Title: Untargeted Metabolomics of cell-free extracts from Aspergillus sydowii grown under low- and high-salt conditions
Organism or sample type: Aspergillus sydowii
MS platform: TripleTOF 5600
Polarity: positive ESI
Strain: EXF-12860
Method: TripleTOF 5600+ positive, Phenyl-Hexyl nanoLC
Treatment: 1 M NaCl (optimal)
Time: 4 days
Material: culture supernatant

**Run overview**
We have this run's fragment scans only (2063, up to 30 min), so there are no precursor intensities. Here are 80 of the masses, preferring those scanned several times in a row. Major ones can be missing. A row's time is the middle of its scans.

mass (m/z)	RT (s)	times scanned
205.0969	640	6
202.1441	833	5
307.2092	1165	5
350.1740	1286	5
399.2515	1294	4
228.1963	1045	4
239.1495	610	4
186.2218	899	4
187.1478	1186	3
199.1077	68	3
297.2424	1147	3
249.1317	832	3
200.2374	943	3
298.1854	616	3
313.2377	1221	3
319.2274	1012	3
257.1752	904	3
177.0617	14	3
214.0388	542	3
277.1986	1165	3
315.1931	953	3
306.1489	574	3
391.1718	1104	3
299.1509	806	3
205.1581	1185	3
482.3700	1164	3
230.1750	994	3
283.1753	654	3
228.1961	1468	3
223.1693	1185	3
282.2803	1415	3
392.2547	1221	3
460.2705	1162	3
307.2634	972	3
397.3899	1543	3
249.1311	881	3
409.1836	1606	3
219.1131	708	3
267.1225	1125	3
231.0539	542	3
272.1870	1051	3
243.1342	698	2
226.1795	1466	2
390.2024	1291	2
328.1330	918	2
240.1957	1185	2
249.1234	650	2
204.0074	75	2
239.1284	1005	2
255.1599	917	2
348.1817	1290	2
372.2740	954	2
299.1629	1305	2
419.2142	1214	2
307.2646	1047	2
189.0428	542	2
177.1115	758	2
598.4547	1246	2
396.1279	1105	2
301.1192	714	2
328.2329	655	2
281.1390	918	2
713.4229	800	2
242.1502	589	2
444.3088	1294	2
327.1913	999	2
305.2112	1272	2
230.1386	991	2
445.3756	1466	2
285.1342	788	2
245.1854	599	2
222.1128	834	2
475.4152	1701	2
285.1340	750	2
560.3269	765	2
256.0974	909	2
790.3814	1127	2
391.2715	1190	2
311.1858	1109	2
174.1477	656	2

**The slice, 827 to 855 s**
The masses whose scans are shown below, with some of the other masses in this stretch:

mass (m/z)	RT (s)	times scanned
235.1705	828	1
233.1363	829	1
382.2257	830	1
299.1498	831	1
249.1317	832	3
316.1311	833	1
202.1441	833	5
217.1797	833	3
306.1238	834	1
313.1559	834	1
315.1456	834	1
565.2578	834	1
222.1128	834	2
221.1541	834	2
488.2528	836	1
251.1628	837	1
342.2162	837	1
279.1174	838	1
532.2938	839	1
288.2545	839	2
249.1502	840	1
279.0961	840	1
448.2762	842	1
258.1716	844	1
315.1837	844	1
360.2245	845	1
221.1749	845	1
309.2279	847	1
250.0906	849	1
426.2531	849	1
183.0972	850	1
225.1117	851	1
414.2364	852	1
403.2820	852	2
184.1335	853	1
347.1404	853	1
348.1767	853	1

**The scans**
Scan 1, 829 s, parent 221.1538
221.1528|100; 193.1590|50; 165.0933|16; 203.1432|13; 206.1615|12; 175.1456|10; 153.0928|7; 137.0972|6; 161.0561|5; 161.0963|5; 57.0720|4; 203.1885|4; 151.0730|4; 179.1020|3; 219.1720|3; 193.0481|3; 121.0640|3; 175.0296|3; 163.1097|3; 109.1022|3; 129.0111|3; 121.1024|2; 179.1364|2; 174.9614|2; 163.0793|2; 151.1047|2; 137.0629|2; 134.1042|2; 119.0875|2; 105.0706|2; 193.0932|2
C14H21O2+; most likely C14H20O2 as [M+H]+. No structure assigned. A better scan would help confirm this.
Peak assignments: m/z 221.1528 C14H21O2+ precursor; m/z 203.1432 C14H19O+ (H2O lost); m/z 193.1590 C13H21O+ (CO lost); m/z 161.0963 C11H13O+ (C3H8O lost); m/z 137.0972 C9H13O+ (C5H8O lost); m/z 121.1024 C9H13+; m/z 121.0640 C8H9O+; m/z 109.1022 C8H13+
Ranked candidates for C14H20O2 [M+H]+: 0.24 2,6-Di-tert-butyl-1,4-benzoquinone, CC(C)(C)C1=CC(=O)C=C(C(C)(C)C)C1=O; 0.08 3,5-Di-tert-butyl-o-benzoquinone, CC(C)(C)C1=CC(=O)C(=O)C(C(C)(C)C)=C1; 0.05 CC(C)(C)C1=CC(=O)C(C(C)(C)C)=CC1=O; 0.63 something else

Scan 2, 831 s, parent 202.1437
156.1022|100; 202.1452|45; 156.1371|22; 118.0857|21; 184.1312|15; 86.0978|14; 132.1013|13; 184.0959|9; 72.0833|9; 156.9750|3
C10H20NO3+; most likely C10H19NO3 as [M+H]+. No structure assigned.
Peak assignments: m/z 202.1452 C10H20NO3+ precursor; m/z 156.1022 C8H14NO2+ (C2H6O lost); m/z 132.1013 C6H14NO2+ (C4H6O lost); m/z 118.0857 C5H12NO2+ (C5H8O lost); m/z 86.0978 C5H12N+

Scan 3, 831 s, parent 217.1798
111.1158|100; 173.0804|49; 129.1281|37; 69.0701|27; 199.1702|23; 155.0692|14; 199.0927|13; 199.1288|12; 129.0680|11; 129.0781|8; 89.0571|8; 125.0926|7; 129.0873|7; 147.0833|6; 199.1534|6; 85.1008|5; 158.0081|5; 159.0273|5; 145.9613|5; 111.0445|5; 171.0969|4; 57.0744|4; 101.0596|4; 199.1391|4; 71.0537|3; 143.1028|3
C12H25O3+; most likely C12H24O3 as [M+H]+. No structure assigned.
Peak assignments: m/z 199.1702 C12H23O2+ (H2O lost); m/z 129.1281 C8H17O+ (C4H8O2 lost); m/z 111.1158 C8H15+; m/z 101.0596 C5H9O2+; m/z 85.1008 C6H13+; m/z 69.0701 C5H9+
Ranked candidates for C12H24O3 [M+H]+: 0.20 CC(C)C(=O)OCC(C)(C)C(O)C(C)C; 0.03 3-hydroxy-2,4,4-trimethylpentyl 2-methylpropanoate, CC(C)C(=O)OCC(C)C(O)C(C)(C)C; 0.03 Propanoic acid, 2-methyl-, 2-ethyl-3-hydroxyhexyl ester, CCCC(O)C(CC)COC(=O)C(C)C; 0.74 something else

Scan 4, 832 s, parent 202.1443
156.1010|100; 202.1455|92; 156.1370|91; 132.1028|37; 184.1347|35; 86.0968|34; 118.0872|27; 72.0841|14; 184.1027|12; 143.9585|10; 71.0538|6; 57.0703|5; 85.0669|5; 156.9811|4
C10H20NO3+; most likely C10H19NO3 as [M+H]+. No structure assigned.
Peak assignments: m/z 202.1455 C10H20NO3+ precursor; m/z 184.1347 C10H18NO2+ (H2O lost); m/z 156.1010 C8H14NO2+ (C2H6O lost); m/z 132.1028 C6H14NO2+ (C4H6O lost); m/z 118.0872 C5H12NO2+ (C5H8O lost); m/z 86.0968 C5H12N+; m/z 57.0703 C4H9+

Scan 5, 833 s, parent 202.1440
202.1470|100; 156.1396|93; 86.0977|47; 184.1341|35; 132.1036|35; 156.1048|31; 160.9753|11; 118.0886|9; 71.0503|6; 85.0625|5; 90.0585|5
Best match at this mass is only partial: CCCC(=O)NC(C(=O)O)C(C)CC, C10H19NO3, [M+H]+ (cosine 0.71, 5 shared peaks). Candidate ion formulas, none certain: C10H20NO3+ 0.95. Top candidate: [M+H]+ of C10H19NO3. Under C10H20NO3+: peaks explained: 184.1341 C10H18NO2+, 156.1396 C9H18NO+, 86.0977 C5H12N+, 71.0503 C4H7O+. Precursor loses H2O to 184.1341, CH2O2 to 156.1396.

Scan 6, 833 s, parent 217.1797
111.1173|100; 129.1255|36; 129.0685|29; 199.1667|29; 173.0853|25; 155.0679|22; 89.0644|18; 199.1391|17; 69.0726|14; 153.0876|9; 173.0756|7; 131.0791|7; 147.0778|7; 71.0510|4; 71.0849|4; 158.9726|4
Ion formula probably C12H25O3+. Another ion of the same compound would help confirm this.

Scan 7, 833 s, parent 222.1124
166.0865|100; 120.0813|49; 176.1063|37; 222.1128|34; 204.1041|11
[M+H]+ of C12H15NO3, probably 3-phenyl-2-(propanoylamino)propanoic acid, CCC(=O)NC(Cc1ccccc1)C(=O)O.
Peak assignments: m/z 222.1128 C12H16NO3+ precursor; m/z 176.1063 C11H14NO+ (CH2O2 lost); m/z 166.0865 C9H12NO2+ from *NC(Cc1ccccc1)C(=O)O; m/z 120.0813 C8H10N+ phenylalanine immonium
Ranked candidates for C12H15NO3 [M+H]+: 0.73 3-phenyl-2-(propanoylamino)propanoic acid, CCC(=O)NC(Cc1ccccc1)C(=O)O; 0.27 something else

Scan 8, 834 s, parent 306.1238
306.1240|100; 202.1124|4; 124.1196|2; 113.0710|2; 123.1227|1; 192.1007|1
Ion formula C16H17N3NaO2+; adduct and structure open. Another ion of the same compound would help confirm this.

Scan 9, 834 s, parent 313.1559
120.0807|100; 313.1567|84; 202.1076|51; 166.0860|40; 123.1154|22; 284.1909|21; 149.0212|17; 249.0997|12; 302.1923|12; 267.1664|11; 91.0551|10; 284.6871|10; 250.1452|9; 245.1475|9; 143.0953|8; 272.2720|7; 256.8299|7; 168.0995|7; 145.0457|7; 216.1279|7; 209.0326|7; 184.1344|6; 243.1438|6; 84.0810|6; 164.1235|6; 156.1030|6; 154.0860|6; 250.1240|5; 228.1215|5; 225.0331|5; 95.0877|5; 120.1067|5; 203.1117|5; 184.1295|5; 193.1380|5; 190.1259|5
Likely Phe-Phe, NC(Cc1ccccc1)C(=O)NC(Cc1ccccc1)C(=O)O or a close isomer (C18H20N2O3, [M+H]+).

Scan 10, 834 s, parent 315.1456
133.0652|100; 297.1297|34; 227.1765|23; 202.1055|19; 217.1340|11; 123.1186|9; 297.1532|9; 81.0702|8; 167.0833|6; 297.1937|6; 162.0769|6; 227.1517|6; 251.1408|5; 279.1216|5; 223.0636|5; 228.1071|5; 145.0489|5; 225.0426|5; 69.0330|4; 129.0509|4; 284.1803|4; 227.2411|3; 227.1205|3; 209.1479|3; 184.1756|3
C15H23O7+; most likely C15H22O7 as [M+H]+. No structure assigned. A better scan would help confirm this.
Peak assignments: m/z 279.1216 C15H19O5+ (2 H2O lost); m/z 145.0489 C6H9O4+; m/z 133.0652 C9H9O+; m/z 81.0702 C6H9+; m/z 69.0330 C4H5O+
Ranked candidates for C15H22O7 [M+H]+: 0.24 [(2S,3R,4R,5R)-2,3,4,5,6-pentahydroxyhexyl] 4-ethylbenzoate, CCc1ccc(C(=O)OCC(O)C(O)C(O)C(O)CO)cc1; 0.76 something else

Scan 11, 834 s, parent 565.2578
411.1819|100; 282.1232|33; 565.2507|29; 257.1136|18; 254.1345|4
Ion formula probably C32H33N6O4+.
Peak assignments: m/z 565.2507 C32H33N6O4+ precursor; m/z 411.1819 C25H23N4O2+; m/z 282.1232 C16H16N3O2+; m/z 257.1136 C12H13N6O+
Ranked candidates for C32H32N6O4 [M+H]+: 0.11 O=C1NC(Cc2cn(C34CC5C(=O)N6CCCC6C(=O)N5C3Nc3ccccc34)c3ccccc23)C(=O)N2CCCC12 (in silico); 0.08 Iso-naseseazine B, O=C1NC(Cc2c[nH]c3cc(C45CC6C(=O)N7CCCC7C(=O)N6C4Nc4ccccc45)ccc23)C(=O)N2CCCC12; 0.81 something else

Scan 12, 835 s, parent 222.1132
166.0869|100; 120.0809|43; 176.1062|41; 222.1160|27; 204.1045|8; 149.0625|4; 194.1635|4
[M+H]+ of C12H15NO3; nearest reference CCC(=O)NC(Cc1ccccc1)C(=O)O, or a close isomer.
Peak assignments: m/z 176.1062 C11H14NO+ (CH2O2 lost); m/z 166.0869 C9H12NO2+ (C3H4O lost); m/z 120.0809 C8H10N+

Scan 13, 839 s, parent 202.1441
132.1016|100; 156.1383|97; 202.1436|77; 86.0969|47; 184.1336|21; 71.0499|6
Ion formula C10H20NO3+; adduct and structure open.
Peak assignments: m/z 202.1436 C10H20NO3+ precursor; m/z 184.1336 C10H18NO2+ (H2O lost); m/z 156.1383 C9H18NO+ (CH2O2 lost); m/z 132.1016 C6H14NO2+ (C4H6O lost); m/z 86.0969 C5H12N+; m/z 71.0499 C4H7O+

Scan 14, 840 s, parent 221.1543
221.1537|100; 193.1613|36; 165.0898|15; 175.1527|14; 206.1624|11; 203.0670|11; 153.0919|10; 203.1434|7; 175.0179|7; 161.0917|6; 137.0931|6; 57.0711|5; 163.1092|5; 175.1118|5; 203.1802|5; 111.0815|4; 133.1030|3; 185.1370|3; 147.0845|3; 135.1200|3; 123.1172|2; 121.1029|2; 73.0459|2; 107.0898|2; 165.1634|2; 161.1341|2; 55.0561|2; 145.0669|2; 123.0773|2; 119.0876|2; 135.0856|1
Ion formula C14H21O2+; adduct and structure open. A better scan would help confirm this.

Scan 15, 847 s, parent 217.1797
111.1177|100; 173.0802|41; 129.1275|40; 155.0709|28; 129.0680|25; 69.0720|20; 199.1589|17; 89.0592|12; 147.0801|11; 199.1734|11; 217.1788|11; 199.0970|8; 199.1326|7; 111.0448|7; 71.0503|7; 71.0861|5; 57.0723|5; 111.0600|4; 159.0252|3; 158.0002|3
C12H25O3+; most likely C12H24O3 as [M+H]+. No structure assigned.

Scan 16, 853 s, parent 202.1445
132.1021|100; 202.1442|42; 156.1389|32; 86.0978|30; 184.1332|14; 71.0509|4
Ion formula C10H20NO3+; adduct and structure open.
Peak assignments: m/z 202.1442 C10H20NO3+ precursor; m/z 184.1332 C10H18NO2+ (H2O lost); m/z 156.1389 C9H18NO+ (CH2O2 lost); m/z 132.1021 C6H14NO2+ (C4H6O lost); m/z 86.0978 C5H12N+

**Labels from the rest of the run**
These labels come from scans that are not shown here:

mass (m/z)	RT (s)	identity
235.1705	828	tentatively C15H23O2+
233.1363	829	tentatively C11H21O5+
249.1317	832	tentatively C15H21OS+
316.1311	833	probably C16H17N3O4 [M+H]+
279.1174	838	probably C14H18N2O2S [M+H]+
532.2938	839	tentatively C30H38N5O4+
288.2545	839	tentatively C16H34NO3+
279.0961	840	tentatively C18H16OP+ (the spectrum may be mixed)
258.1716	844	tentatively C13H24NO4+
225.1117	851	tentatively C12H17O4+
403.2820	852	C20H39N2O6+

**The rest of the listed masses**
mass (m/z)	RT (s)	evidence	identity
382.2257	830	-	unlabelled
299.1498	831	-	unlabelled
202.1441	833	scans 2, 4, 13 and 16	probably C10H19NO3 [M+H]+
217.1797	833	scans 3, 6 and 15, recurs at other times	probably C12H24O3 [M+H]+ (perhaps background, or a peak's tail)
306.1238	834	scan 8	probably C16H17N3NaO2+
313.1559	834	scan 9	likely Phe-Phe or an isomer, C18H20N2O3 [M+H]+
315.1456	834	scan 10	probably C15H22O7 [M+H]+
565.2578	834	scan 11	tentatively C32H33N6O4+
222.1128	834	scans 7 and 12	likely 3-phenyl-2-(propanoylamino)propanoic acid, C12H15NO3 [M+H]+
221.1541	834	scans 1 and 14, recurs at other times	probably C14H20O2 [M+H]+ (perhaps background, or a peak's tail)
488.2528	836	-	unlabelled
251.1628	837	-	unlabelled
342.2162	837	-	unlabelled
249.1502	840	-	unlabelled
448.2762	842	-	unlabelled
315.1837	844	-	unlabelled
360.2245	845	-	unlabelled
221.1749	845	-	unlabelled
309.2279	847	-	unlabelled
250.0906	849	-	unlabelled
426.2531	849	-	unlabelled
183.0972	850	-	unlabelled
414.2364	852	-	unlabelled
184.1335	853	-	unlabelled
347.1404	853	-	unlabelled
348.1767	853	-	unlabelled